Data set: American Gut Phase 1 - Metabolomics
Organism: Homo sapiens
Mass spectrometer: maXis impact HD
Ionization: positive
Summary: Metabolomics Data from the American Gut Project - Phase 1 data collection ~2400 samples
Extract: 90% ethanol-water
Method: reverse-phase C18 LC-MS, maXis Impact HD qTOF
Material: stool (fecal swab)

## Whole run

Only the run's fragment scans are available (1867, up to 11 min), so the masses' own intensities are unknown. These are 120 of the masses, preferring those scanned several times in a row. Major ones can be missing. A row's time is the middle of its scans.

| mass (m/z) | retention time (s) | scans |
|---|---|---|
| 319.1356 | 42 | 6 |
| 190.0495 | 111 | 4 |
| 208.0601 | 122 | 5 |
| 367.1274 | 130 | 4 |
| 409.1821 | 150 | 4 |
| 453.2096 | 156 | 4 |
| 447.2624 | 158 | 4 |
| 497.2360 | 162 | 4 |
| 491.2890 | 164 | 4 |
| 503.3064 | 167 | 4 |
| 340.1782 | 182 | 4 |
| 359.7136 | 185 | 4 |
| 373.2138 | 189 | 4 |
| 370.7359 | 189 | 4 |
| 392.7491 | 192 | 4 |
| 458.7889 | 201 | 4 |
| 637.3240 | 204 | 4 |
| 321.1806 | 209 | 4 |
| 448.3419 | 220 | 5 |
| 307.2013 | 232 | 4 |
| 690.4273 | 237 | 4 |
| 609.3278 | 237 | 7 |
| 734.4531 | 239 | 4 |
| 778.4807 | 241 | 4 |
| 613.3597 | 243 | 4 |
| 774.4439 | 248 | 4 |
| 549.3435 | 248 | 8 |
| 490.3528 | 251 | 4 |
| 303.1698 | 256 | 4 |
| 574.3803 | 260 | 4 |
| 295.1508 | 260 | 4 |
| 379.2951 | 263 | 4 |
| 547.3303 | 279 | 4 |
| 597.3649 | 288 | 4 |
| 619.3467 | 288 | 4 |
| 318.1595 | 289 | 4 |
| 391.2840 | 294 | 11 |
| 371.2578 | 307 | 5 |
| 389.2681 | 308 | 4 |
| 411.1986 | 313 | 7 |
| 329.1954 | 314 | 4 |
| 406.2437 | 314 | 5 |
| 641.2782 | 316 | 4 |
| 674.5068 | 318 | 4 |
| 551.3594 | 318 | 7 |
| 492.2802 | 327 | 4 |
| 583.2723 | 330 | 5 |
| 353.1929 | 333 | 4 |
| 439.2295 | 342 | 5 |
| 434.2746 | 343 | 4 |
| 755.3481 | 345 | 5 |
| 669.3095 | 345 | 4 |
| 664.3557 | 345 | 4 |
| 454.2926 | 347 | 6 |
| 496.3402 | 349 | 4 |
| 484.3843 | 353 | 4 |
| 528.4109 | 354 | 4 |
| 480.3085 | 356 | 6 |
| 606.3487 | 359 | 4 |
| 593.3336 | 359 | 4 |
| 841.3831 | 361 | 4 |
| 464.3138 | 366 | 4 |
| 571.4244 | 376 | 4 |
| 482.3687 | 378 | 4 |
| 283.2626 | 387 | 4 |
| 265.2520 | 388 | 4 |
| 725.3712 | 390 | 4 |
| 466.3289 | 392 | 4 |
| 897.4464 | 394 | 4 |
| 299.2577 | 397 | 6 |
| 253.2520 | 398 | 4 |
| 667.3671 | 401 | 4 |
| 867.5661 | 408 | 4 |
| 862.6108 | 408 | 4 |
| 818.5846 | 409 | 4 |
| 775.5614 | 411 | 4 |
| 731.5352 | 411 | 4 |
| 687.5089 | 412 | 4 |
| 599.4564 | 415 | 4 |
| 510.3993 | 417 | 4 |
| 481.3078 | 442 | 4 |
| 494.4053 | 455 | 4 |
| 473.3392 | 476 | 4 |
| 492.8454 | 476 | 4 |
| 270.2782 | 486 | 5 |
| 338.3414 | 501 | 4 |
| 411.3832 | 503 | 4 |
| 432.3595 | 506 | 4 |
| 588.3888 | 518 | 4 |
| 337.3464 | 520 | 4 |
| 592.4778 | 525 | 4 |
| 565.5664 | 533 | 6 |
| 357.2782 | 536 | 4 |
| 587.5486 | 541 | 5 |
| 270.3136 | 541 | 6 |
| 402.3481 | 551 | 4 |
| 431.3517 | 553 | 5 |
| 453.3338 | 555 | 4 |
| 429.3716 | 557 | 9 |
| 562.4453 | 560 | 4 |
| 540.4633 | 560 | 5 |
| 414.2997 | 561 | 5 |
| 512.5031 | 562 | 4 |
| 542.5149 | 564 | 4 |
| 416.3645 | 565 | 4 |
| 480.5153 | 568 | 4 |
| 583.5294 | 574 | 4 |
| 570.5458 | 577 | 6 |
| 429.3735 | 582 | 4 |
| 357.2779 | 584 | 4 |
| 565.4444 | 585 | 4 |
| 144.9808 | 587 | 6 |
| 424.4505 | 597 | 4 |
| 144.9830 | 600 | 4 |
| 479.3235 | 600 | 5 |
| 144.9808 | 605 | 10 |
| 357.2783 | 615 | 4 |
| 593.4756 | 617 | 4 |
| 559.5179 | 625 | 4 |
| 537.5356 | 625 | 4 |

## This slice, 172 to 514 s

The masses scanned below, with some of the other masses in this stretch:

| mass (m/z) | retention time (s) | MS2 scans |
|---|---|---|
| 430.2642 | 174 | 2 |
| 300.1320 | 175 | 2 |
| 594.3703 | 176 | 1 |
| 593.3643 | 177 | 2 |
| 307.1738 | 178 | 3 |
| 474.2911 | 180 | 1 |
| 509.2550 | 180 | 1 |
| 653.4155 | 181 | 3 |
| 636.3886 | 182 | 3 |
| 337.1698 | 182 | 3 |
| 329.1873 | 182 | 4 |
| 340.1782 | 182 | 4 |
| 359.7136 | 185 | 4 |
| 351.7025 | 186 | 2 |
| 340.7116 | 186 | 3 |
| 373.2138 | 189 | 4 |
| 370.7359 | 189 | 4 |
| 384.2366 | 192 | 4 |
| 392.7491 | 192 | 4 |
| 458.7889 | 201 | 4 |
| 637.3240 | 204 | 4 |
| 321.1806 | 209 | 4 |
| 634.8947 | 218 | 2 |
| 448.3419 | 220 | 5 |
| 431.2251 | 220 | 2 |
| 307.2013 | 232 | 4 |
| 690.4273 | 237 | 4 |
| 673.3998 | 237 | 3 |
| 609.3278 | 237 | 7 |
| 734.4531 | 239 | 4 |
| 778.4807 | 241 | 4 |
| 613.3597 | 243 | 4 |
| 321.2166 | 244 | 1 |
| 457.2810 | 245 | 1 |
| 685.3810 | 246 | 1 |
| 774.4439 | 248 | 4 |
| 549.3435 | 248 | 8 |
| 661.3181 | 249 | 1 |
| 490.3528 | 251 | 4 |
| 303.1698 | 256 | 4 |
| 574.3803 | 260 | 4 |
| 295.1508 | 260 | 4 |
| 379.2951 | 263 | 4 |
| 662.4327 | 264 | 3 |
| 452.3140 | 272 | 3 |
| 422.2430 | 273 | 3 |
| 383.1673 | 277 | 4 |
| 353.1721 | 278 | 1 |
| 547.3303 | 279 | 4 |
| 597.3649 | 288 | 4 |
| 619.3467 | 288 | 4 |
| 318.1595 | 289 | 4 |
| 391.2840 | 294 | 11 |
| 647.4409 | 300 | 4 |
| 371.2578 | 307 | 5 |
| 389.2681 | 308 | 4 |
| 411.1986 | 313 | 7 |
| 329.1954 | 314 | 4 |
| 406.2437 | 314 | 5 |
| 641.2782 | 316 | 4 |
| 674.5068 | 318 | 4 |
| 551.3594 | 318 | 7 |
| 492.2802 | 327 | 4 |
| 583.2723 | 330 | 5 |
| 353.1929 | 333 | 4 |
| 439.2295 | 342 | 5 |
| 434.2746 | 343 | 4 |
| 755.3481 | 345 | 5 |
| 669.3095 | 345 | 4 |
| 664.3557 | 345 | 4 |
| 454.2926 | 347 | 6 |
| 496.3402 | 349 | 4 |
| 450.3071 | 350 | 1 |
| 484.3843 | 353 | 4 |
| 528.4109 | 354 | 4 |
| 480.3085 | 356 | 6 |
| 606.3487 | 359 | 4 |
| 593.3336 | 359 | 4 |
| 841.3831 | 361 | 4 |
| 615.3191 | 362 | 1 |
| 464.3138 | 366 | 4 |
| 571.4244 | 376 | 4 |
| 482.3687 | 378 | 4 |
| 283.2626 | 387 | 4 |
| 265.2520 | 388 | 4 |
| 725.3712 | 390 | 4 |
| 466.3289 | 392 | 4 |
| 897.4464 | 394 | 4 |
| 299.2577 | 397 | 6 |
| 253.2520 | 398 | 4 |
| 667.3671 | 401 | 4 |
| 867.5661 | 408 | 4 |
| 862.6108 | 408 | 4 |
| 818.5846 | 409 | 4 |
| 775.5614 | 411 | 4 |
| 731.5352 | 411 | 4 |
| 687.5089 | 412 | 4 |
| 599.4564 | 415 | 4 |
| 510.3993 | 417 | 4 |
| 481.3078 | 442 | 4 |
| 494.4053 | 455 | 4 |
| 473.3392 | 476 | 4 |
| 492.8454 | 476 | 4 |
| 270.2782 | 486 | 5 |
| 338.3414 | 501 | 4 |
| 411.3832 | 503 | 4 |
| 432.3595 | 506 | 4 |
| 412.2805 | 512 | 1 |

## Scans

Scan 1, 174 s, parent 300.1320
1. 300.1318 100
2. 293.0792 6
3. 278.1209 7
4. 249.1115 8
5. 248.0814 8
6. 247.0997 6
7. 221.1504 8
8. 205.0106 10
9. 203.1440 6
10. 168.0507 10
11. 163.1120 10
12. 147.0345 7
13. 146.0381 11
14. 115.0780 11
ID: Ion formula probably C11H19ClN7O+. A better scan would help confirm this.

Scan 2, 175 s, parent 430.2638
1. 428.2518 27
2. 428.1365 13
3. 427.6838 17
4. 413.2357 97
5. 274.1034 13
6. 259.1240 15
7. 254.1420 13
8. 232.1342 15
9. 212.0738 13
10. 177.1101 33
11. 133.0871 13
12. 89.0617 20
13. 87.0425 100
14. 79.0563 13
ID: Mass differences fit NH3 to 413.2357.

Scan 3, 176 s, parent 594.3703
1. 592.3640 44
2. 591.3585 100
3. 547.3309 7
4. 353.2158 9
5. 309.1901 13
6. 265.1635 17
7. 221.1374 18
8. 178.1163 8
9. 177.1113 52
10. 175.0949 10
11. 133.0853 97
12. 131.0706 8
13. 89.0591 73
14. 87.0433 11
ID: Ion C25H56NO14+, likely [M+NH4]+ of C25H52O14; structure open. Estimated probability 0.89. Likely class: Organooxygen compounds.
Possible structures for C25H52O14 [M+NH4]+ (probability):
  OCCOCCOCCOCCOCCOCCOCCOCCOCCOCCOCCOCCOCO (in silico): 0.08
  OCCOCCOCCOCCOCCOCCOCCOCCOCCOCCOCCOCC(O)CO (in silico): 0.05
  something else: 0.87
Assigned peaks:
  87.0433 = C4H7O2+
  89.0591 = C4H9O2+
  131.0706 = C6H11O3+
  133.0853 = C6H13O3+
  177.1113 = C8H17O4+
  221.1374 = C10H21O5+
  265.1635 = C12H25O6+
  309.1901 = C14H29O7+
  547.3309 = C24H51O13+

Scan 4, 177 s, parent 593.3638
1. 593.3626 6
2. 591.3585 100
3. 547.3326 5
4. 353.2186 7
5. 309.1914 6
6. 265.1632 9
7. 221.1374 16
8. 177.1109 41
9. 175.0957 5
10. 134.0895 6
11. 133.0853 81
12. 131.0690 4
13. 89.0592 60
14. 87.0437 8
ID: Small ions: 89.0592 C4H9O2+, 87.0437 C4H7O2+.

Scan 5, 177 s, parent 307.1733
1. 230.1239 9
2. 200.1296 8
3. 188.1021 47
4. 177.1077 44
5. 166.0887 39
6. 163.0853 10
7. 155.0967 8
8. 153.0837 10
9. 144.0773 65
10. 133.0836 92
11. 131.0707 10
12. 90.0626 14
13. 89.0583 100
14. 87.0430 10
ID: Small ions: 87.0430 C4H7O2+.

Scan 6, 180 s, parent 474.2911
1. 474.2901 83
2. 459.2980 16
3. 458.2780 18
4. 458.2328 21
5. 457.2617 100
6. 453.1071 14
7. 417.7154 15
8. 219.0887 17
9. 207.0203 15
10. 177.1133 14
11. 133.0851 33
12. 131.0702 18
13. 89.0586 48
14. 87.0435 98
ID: Ion C20H44NO11+, likely [M+NH4]+ of C20H40O11; structure open. Estimated probability 0.89. Likely class: Organooxygen compounds. A better scan would help confirm this.
Possible structures for C20H40O11 [M+NH4]+ (probability):
  CC(=O)OCCOCCOCCOCCOCCOCCOCCOCCOCCO (in silico): 0.18
  something else: 0.82
Assigned peaks:
  87.0435 = C4H7O2+
  89.0586 = C4H9O2+
  131.0702 = C6H11O3+
  133.0851 = C6H13O3+
  219.0887 = C12H13NO3+•
  457.2617 = C20H41O11+
  474.2901 = C20H44NO11+ precursor

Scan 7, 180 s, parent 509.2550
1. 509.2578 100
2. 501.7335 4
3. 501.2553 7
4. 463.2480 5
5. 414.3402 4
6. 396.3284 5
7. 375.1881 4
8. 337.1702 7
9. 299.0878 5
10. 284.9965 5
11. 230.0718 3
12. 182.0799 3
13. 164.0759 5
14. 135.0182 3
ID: Ion formula probably C21H42NaO12+. This ion alone may not settle the call.

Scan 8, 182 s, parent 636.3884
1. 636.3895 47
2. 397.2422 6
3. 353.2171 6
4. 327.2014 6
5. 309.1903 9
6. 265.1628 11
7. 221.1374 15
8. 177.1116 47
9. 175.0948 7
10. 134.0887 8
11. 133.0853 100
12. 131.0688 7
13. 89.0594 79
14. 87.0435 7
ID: Small ions: 89.0594 C4H9O2+, 87.0435 C4H7O2+.

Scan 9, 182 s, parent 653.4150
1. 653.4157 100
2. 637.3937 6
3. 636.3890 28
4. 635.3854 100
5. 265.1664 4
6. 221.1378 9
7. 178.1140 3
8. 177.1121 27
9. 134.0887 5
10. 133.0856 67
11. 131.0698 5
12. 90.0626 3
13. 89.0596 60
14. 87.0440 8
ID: Small ions: 89.0596 C4H9O2+, 87.0440 C4H7O2+.

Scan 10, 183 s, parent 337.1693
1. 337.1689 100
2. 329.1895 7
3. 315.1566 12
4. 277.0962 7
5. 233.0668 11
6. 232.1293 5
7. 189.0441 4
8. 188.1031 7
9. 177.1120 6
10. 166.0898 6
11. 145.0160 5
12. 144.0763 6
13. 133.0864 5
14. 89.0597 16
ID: Small ions: 133.0864 C6H13O3+, 89.0597 C4H9O2+.

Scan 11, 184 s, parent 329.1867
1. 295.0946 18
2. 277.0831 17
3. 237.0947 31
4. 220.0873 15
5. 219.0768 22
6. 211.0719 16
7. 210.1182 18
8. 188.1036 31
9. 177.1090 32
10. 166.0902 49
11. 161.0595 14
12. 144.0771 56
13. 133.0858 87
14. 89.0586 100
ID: Small ions: 89.0586 C4H9O2+.

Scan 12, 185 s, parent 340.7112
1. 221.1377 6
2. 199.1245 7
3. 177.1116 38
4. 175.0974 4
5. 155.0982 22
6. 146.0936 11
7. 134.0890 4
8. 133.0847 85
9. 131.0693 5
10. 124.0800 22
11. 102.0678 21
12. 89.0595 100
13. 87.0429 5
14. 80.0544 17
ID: Small ions: 89.0595 C4H9O2+, 87.0429 C4H7O2+.

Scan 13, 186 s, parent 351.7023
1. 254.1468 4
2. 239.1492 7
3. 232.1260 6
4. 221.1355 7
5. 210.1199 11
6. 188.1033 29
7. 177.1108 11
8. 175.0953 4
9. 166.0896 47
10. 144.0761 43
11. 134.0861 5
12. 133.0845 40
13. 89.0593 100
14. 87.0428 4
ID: Small ions: 144.0761 C5H10N3O2+, 89.0593 C4H9O2+.

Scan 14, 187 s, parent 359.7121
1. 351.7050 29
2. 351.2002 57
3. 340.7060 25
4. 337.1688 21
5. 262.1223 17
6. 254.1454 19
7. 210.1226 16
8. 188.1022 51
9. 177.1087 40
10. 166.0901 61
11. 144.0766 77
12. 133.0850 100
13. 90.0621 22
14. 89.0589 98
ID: Small ions: 89.0589 C4H9O2+.

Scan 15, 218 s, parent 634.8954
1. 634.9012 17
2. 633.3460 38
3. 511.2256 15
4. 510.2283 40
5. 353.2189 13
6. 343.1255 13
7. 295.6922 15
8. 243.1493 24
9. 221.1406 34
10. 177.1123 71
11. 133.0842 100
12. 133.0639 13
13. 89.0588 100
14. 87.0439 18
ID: Small ions: 89.0588 C4H9O2+, 87.0439 C4H7O2+.

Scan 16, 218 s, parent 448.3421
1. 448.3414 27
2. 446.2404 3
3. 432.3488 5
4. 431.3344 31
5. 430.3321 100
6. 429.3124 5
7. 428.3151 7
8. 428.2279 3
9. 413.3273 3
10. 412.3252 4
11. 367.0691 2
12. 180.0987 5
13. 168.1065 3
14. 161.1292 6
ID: Composition C27H46NO4+; not identified further. A better scan would help confirm this. Estimated probability 0.95.
Assigned peaks:
  430.3321 = C27H44NO3+
  448.3414 = C27H46NO4+ precursor

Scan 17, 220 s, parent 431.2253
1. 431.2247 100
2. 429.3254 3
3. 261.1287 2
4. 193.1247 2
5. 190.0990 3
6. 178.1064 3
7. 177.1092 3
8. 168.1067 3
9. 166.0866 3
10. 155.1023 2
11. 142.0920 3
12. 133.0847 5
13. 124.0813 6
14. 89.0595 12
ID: Ion formula probably C19H36NaO9+. This ion alone may not settle the call.

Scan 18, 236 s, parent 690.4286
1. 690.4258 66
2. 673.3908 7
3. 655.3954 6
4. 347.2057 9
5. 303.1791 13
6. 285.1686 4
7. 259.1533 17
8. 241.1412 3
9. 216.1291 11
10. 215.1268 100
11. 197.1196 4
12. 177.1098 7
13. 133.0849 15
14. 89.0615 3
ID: Ion C31H64NO15+, likely [M+NH4]+ of C31H60O15; structure open. Estimated probability 0.91.
Possible structures for C31H60O15 [M+NH4]+ (probability):
  O=C(O)CCCCCCCC(=O)OCCOCCOCCOCCOCCOCCOCCOCCOCCOCCOCCO (in silico): 0.19
  something else: 0.81
Assigned peaks:
  133.0849 = C6H13O3+
  215.1268 = C11H19O4+
  259.1533 = C13H23O5+
  303.1791 = C15H27O6+
  347.2057 = C17H31O7+
  690.4258 = C31H64NO15+ precursor

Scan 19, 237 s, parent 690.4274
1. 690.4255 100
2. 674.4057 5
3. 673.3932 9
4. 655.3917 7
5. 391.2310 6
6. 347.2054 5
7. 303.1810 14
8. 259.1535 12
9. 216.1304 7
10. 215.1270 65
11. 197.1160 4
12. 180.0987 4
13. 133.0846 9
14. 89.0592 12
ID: Ion C31H64NO15+, likely [M+NH4]+ of C31H60O15; structure open. Estimated probability 0.92.
Possible structures for C31H60O15 [M+NH4]+ (probability):
  O=C(O)CCCCCCCC(=O)OCCOCCOCCOCCOCCOCCOCCOCCOCCOCCOCCO (in silico): 0.19
  something else: 0.81
Assigned peaks:
  89.0592 = C4H9O2+
  197.1160 = C11H17O3+
  215.1270 = C11H19O4+
  259.1535 = C13H23O5+
  303.1810 = C15H27O6+
  347.2054 = C17H31O7+
  655.3917 = C31H59O14+
  690.4255 = C31H64NO15+ precursor

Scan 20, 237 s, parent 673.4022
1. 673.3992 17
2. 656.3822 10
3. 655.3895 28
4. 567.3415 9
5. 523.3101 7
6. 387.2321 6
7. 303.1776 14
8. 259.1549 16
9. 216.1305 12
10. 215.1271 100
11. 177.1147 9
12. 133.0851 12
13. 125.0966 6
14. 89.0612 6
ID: Comes out with scan 18, and the two masses fit one molecule, C31H60O15, as [M+NH4]+ there and [M+H]+ here. So this ion is probably C31H61O15+.
Possible structures for C31H60O15 [M+H]+ (probability):
  O=C(O)CCCCCCCC(=O)OCCOCCOCCOCCOCCOCCOCCOCCOCCOCCOCCO (in silico): 0.22
  something else: 0.78
Assigned peaks:
  125.0966 = C8H13O+
  133.0851 = C6H13O3+
  215.1271 = C11H19O4+
  259.1549 = C13H23O5+
  523.3101 = C25H47O11+
  655.3895 = C31H59O14+
  673.3992 = C31H61O15+ precursor

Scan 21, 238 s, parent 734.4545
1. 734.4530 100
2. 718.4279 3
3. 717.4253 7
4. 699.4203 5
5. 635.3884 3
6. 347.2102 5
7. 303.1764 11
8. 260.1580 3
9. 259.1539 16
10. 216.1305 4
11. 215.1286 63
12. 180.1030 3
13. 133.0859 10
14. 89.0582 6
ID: Ion C33H68NO16+, likely [M+NH4]+ of C33H64O16; structure open. Estimated probability 0.90.
Possible structures for C33H64O16 [M+NH4]+ (probability):
  O=C(O)CCCCCCCC(=O)OCCOCCOCCOCCOCCOCCOCCOCCOCCOCCOCCOCCO (in silico): 0.19
  something else: 0.81
Assigned peaks:
  133.0859 = C6H13O3+
  215.1286 = C11H19O4+
  259.1539 = C13H23O5+
  717.4253 = C33H65O16+
  734.4530 = C33H68NO16+ precursor

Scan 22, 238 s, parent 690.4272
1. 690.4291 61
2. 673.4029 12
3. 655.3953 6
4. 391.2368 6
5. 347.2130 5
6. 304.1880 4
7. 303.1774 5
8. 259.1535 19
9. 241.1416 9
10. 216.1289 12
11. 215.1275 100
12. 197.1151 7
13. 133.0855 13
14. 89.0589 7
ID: Ion C31H64NO15+, likely [M+NH4]+ of C31H60O15; structure open. Estimated probability 0.91.
Possible structures for C31H60O15 [M+NH4]+ (probability):
  O=C(O)CCCCCCCC(=O)OCCOCCOCCOCCOCCOCCOCCOCCOCCOCCOCCO (in silico): 0.19
  something else: 0.81
Assigned peaks:
  89.0589 = C4H9O2+
  133.0855 = C6H13O3+
  215.1275 = C11H19O4+
  241.1416 = C13H21O4+
  259.1535 = C13H23O5+
  673.4029 = C31H61O15+
  690.4291 = C31H64NO15+ precursor

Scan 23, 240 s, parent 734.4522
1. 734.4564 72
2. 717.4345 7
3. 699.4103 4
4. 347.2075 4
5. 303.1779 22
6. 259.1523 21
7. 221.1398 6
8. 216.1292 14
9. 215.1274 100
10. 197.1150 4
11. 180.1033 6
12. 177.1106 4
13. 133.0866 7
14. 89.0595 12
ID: Ion C33H68NO16+, likely [M+NH4]+ of C33H64O16; structure open. Estimated probability 0.91.
Possible structures for C33H64O16 [M+NH4]+ (probability):
  O=C(O)CCCCCCCC(=O)OCCOCCOCCOCCOCCOCCOCCOCCOCCOCCOCCOCCO (in silico): 0.19
  something else: 0.81
Assigned peaks:
  89.0595 = C4H9O2+
  133.0866 = C6H13O3+
  215.1274 = C11H19O4+
  259.1523 = C13H23O5+
  303.1779 = C15H27O6+
  734.4564 = C33H68NO16+ precursor

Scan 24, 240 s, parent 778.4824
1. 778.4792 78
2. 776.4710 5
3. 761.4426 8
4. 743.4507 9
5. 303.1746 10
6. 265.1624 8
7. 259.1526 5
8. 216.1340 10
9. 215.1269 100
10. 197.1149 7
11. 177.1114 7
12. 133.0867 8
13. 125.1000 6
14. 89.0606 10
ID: Ion C35H72NO17+, likely [M+NH4]+ of C35H68O17; structure open. Estimated probability 0.93.
Possible structures for C35H68O17 [M+NH4]+ (probability):
  O=C(O)CCCCCCCC(=O)OCCOCCOCCOCCOCCOCCOCCOCCOCCOCCOCCOCCOCCO (in silico): 0.20
  something else: 0.80
Assigned peaks:
  177.1114 = C8H17O4+
  215.1269 = C11H19O4+
  259.1526 = C13H23O5+
  265.1624 = C12H25O6+
  303.1746 = C22H23O+
  778.4792 = C35H72NO17+ precursor

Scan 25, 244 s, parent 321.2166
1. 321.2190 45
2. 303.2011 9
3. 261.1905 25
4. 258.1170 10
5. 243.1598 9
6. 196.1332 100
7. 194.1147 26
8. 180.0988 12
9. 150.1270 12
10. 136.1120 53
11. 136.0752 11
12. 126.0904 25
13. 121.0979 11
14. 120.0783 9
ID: Ion formula probably C18H29N2O3+. Estimated probability 0.57.
Assigned peaks:
  121.0979 = C4H13N2O2+
  126.0904 = C7H12NO+
  136.0752 = C8H10NO+
  136.1120 = C9H14N+
  150.1270 = C10H16N+
  196.1332 = C11H18NO2+
  321.2190 = C18H29N2O3+ precursor

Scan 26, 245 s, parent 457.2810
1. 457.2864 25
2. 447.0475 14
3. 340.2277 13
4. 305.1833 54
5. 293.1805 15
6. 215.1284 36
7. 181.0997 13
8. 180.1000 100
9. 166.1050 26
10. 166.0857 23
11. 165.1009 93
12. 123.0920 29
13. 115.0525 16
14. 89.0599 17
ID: Small ions: 123.0920 C7H11N2+, 89.0599 C4H9O2+.

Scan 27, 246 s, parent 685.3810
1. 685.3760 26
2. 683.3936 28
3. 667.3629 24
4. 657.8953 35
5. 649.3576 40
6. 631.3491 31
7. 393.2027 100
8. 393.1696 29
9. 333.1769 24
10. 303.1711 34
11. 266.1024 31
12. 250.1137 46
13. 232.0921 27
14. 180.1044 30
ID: Mass differences fit 2 H2O to 649.3576, 3 H2O to 631.3491.

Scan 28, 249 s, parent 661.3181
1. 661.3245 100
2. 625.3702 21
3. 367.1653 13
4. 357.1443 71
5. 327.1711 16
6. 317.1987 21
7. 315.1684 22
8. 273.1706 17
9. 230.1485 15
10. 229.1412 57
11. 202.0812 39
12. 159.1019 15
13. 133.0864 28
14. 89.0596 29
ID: Small ions: 159.1019 C8H15O3+, 133.0864 C6H13O3+, 89.0596 C4H9O2+.

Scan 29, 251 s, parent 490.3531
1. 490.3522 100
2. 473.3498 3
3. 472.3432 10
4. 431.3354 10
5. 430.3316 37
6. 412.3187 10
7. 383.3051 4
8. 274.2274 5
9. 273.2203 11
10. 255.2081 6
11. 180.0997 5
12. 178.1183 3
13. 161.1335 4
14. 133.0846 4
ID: Composition C29H48NO5+; not identified further. Estimated probability 0.93.
Assigned peaks:
  273.2203 = C19H29O+
  274.2274 = C19H30O+•
  412.3187 = C27H42NO2+
  430.3316 = C27H44NO3+
  472.3432 = C29H46NO4+
  490.3522 = C29H48NO5+ precursor

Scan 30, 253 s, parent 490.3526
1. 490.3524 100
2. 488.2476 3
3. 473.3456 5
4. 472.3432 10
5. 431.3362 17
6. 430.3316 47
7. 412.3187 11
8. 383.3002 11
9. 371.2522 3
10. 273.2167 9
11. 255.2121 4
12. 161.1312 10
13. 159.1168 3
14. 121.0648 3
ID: Composition C29H48NO5+; not identified further. Estimated probability 1.00. Likely class: Steroids and steroid derivatives.
Assigned peaks:
  121.0648 = C8H9O+
  159.1168 = C12H15+
  161.1312 = C12H17+
  412.3187 = C27H42NO2+
  430.3316 = C27H44NO3+
  472.3432 = C29H46NO4+
  490.3524 = C29H48NO5+ precursor

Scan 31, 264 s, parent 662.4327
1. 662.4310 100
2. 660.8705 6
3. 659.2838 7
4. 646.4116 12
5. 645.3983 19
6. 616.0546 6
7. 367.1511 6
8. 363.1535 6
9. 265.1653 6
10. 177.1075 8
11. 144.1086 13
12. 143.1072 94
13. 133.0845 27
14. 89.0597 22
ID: Composition C30H64NO14+; not identified further. Estimated probability 0.90.
Assigned peaks:
  89.0597 = C4H9O2+
  143.1072 = C8H15O2+
  265.1653 = C12H25O6+
  662.4310 = C30H64NO14+ precursor

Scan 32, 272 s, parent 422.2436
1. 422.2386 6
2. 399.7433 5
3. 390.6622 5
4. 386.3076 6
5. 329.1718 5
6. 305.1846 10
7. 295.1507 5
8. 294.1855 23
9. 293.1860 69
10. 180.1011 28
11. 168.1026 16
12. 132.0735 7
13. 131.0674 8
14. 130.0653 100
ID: Ion C25H32N3O3+, likely [M+H]+ of C25H31N3O3; structure open. Estimated probability 0.90.
Assigned peaks:
  130.0653 = C9H8N+
  168.1026 = C9H14NO2+
  180.1011 = C10H14NO2+
  293.1860 = C16H25N2O3+
  294.1855 = C20H24NO+
  305.1846 = C17H25N2O3+
  422.2386 = C25H32N3O3+ precursor

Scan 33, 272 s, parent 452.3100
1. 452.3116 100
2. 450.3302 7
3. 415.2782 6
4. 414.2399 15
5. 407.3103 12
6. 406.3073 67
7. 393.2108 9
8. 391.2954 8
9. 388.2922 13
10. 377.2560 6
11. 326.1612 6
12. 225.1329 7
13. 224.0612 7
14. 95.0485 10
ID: Formula candidates: C24H42N3O5+ 0.09. Mass differences fit CH2O2 + H2O to 388.2922.

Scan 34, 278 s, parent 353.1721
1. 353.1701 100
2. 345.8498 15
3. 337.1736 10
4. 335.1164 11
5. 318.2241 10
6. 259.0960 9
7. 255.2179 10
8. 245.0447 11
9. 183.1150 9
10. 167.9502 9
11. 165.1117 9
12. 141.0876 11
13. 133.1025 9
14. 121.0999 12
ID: Ion formula probably C20H26NaO4+.

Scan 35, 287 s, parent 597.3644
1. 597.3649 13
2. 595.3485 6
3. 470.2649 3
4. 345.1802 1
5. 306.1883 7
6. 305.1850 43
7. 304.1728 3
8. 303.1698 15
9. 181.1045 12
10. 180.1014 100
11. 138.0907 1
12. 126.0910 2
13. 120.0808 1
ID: [M+H]+ of C33H48N4O6, probably Stercobilinogen, CCC1C(=O)NC(Cc2[nH]c(Cc3[nH]c(CC4NC(=O)C(C)C4CC)c(C)c3CCC(=O)O)c(CCC(=O)O)c2C)C1C. Estimated probability 0.72. Likely class: Tetrapyrroles and derivatives.
Possible structures for C33H48N4O6 [M+H]+ (probability):
  Stercobilinogen, CCC1C(=O)NC(Cc2[nH]c(Cc3[nH]c(CC4NC(=O)C(C)C4CC)c(C)c3CCC(=O)O)c(CCC(=O)O)c2C)C1C: 0.72
  something else: 0.28
Assigned peaks:
  180.1014 = C10H14NO2+
  303.1698 = C17H23N2O3+
  305.1850 = C17H25N2O3+
  597.3649 = C33H49N4O6+ precursor

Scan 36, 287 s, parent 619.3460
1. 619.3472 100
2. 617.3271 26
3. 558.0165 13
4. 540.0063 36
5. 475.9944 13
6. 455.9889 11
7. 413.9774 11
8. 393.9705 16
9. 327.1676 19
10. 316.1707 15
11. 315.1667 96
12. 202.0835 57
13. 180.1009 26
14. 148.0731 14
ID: Comes out with scan 35, and the two masses fit one molecule, C33H48N4O6, as [M+H]+ there and [M+Na]+ here. [M+Na]+ of C33H48N4O6, probably Stercobilinogen, CCC1C(=O)NC(Cc2[nH]c(Cc3[nH]c(CC4NC(=O)C(C)C4CC)c(C)c3CCC(=O)O)c(CCC(=O)O)c2C)C1C. Estimated probability 0.71.
Possible structures for C33H48N4O6 [M+Na]+ (probability):
  Stercobilinogen, CCC1C(=O)NC(Cc2[nH]c(Cc3[nH]c(CC4NC(=O)C(C)C4CC)c(C)c3CCC(=O)O)c(CCC(=O)O)c2C)C1C: 0.71
  something else: 0.29
Assigned peaks:
  148.0731 = C7H11NNaO+
  180.1009 = C10H14NO2+
  202.0835 = C10H13NNaO2+
  619.3472 = C33H48N4NaO6+ precursor

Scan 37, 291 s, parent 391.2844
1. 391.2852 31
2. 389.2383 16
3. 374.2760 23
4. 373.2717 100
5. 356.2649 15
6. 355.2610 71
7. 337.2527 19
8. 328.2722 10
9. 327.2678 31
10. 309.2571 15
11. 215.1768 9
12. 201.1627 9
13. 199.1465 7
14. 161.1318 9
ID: C24H38O4, [M+H]+: 12-Ketolithocholic acid or an isomer (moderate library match). CC(CCC(=O)O)C1CCC2C3CCC4CC(O)CCC4(C)C3CC(=O)C12C.
Assigned peaks:
  161.1318 = C12H17+
  199.1465 = C15H19+
  201.1627 = C15H21+
  309.2571 = C23H33+
  327.2678 = C23H35O+
  337.2527 = C24H33O+
  355.2610 = C24H35O2+
  373.2717 = C24H37O3+
  391.2852 = C24H39O4+ precursor

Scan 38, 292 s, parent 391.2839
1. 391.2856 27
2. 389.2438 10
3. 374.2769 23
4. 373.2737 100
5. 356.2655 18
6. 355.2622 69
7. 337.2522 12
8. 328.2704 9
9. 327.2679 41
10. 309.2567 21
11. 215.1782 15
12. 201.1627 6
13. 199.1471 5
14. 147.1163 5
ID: Level 3: C24H38O4 | [M+H]+ | 12-Ketolithocholic acid or isomer | C12(C)CCC(O)CC1CCC1C2CC(=O)C2(C)C(C(C)CCC(=O)O)CCC12 Ambiguous: 3a,7k-chenodeoxy-cholic-acid (CC(CCC(=O)O)C1CCC2C3C(=O)CC4CC(O)CCC4(C)C3CCC12C) fits too.
Assigned peaks:
  199.1471 = C15H19+
  201.1627 = C15H21+
  215.1782 = C16H23+
  309.2567 = C23H33+
  327.2679 = C23H35O+
  337.2522 = C24H33O+
  355.2622 = C24H35O2+
  373.2737 = C24H37O3+
  391.2856 = C24H39O4+ precursor

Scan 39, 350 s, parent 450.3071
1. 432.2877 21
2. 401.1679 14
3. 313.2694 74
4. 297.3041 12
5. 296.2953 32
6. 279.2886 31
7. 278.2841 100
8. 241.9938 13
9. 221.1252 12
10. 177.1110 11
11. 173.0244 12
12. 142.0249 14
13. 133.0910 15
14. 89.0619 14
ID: Not annotated.

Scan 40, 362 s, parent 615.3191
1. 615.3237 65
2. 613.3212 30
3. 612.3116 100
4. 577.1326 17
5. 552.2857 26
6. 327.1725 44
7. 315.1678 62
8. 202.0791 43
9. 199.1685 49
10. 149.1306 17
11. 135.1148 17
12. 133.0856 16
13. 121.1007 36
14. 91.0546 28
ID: Small ions: 121.1007 C9H13+, 91.0546 C7H7+.

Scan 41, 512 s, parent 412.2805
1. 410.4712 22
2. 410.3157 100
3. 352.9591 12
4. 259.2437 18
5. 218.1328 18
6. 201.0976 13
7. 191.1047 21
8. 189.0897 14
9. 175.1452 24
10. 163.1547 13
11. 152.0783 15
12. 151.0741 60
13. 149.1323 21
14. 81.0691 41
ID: Small ions: 163.1547 C6H19N4O+, 149.1323 C11H17+, 81.0691 C6H9+.

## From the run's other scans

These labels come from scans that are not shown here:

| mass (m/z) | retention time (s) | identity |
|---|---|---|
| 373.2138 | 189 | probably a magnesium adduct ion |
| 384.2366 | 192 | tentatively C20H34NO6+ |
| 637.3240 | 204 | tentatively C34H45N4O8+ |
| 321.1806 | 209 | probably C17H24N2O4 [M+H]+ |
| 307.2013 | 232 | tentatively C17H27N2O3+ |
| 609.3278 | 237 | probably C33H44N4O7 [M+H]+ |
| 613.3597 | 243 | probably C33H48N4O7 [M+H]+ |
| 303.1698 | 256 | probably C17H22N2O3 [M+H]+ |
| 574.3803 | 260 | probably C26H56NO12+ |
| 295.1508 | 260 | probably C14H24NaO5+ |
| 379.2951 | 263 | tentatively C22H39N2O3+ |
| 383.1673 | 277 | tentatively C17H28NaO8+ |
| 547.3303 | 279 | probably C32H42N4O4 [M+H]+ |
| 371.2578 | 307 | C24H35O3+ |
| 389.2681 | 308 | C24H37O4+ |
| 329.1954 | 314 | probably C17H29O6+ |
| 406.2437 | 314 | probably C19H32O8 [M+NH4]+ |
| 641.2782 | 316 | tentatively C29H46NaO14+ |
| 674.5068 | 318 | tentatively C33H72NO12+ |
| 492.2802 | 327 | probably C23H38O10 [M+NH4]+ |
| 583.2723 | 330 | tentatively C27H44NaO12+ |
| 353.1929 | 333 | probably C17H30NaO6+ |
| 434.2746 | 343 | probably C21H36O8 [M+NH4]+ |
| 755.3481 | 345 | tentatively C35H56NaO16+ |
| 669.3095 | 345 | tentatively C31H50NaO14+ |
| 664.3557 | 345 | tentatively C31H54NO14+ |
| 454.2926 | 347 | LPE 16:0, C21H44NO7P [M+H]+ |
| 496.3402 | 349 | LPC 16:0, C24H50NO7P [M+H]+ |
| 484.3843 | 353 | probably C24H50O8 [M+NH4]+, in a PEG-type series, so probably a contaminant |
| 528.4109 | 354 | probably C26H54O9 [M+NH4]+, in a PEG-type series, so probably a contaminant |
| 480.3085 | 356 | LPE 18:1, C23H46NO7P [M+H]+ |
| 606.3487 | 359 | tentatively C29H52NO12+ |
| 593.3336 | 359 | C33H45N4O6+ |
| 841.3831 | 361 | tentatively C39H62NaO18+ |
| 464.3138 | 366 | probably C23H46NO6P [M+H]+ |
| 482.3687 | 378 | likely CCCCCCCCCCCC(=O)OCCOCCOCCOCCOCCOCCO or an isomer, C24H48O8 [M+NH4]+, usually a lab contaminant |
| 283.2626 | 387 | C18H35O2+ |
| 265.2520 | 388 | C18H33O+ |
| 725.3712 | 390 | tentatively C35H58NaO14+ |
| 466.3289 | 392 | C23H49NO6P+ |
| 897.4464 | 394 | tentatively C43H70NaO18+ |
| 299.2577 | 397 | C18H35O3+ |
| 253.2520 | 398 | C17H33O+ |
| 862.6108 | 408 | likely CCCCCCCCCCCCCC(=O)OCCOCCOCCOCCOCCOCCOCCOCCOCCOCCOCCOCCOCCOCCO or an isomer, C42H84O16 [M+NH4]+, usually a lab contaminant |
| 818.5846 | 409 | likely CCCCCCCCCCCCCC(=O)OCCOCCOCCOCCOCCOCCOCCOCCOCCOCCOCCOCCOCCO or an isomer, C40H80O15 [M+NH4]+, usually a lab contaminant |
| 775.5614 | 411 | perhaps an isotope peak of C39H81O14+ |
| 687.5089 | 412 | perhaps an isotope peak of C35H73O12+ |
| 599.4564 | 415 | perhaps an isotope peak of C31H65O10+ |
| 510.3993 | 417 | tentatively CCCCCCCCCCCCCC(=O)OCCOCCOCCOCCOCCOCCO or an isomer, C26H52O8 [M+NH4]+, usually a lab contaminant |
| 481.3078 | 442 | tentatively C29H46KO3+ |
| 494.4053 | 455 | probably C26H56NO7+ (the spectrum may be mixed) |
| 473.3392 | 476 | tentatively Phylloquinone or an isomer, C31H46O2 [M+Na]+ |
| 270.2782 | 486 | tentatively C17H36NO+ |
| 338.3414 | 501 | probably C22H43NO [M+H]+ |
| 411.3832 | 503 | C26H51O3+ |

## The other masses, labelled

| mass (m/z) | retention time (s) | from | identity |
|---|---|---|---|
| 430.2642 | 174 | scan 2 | not assigned |
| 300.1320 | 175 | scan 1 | tentatively C11H19ClN7O+ |
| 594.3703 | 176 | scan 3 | probably C25H52O14 [M+NH4]+ |
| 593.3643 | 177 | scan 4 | not assigned |
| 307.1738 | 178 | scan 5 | not assigned |
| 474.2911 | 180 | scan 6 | probably C20H40O11 [M+NH4]+ |
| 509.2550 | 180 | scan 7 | tentatively C21H42NaO12+ |
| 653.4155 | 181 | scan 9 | not assigned |
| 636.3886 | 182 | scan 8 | not assigned |
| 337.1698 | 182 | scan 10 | not assigned |
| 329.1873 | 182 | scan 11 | not assigned |
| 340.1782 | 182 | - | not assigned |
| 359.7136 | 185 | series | probably a PEG-type polymer or detergent, one of a series with steps of C2H4O |
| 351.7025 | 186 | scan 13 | not assigned |
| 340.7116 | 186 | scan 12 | not assigned |
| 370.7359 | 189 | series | probably a PEG-type polymer or detergent, one of a series with steps of C2H4O |
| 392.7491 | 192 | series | probably a PEG-type polymer or detergent, one of a series with steps of C2H4O |
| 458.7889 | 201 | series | probably a PEG-type polymer or detergent, one of a series with steps of C2H4O |
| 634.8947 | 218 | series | probably a PEG-type polymer or detergent, one of a series with steps of C2H4O |
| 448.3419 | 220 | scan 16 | probably C27H46NO4+ |
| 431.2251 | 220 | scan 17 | tentatively C19H36NaO9+ |
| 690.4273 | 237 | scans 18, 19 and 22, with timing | probably [M+NH4]+ of the molecule that gives 673.3998 (C31H60O15), in a PEG-type series, so probably a contaminant |
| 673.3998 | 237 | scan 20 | probably C31H60O15 [M+H]+, in a PEG-type series, so probably a contaminant |
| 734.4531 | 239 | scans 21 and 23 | probably C33H64O16 [M+NH4]+, in a PEG-type series, so probably a contaminant |
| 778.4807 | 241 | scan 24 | probably C35H68O17 [M+NH4]+, in a PEG-type series, so probably a contaminant |
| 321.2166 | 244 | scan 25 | tentatively C18H29N2O3+ |
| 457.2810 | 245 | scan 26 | not assigned |
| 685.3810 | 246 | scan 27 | not assigned |
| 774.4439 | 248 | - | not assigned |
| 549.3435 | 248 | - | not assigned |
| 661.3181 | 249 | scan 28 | not assigned |
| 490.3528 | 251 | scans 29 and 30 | C29H48NO5+ |
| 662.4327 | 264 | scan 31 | C30H64NO14+ |
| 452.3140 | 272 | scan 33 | not assigned |
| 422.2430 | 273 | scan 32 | probably C25H31N3O3 [M+H]+ |
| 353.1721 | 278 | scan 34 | tentatively C20H26NaO4+ |
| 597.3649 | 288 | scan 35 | likely Stercobilinogen, C33H48N4O6 [M+H]+ |
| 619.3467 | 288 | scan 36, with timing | probably [M+Na]+ of the molecule that gives 597.3649 (likely Stercobilinogen) |
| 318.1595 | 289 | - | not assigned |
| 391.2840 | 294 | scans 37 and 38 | tentatively 12-Ketolithocholic acid or an isomer, C24H38O4 [M+H]+ |
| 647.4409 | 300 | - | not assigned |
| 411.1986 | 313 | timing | probably [M+Na]+ of the molecule that gives 406.2437 (C19H32O8) |
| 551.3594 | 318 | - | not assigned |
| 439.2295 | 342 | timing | probably [M+Na]+ of the molecule that gives 434.2746 (C21H36O8) |
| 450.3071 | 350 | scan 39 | not assigned |
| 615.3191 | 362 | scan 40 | not assigned |
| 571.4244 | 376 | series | probably a PEG-type polymer or detergent, one of a series with steps of C2H4O |
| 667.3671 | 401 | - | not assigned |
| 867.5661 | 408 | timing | probably [M+Na]+ of the molecule that gives 862.6108 (C42H84O16), usually a lab contaminant |
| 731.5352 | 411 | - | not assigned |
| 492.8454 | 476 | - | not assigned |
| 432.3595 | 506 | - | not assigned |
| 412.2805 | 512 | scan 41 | not assigned |

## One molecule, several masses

- At 237 s, 2 masses probably come from one molecule, C31H60O15, in a PEG-type series, so probably a contaminant: 673.3998 [M+H]+ and 690.4273 [M+NH4]+.
- At 288 s, 2 masses probably come from one molecule, likely Stercobilinogen (C33H48N4O6): 597.3649 [M+H]+ and 619.3467 [M+Na]+.
- At 314 s, 2 masses probably come from one molecule, C19H32O8: 406.2437 [M+NH4]+ and 411.1986 [M+Na]+.
- At 343 s, 2 masses probably come from one molecule, C21H36O8: 434.2746 [M+NH4]+ and 439.2295 [M+Na]+.
- At 408 s, 2 masses probably come from one molecule, likely CCCCCCCCCCCCCC(=O)OCCOCCOCCOCCOCCOCCOCCOCCOCCOCCOCCOCCOCCOCCO or an isomer (C42H84O16), usually a lab contaminant: 862.6108 [M+NH4]+ and 867.5661 [M+Na]+.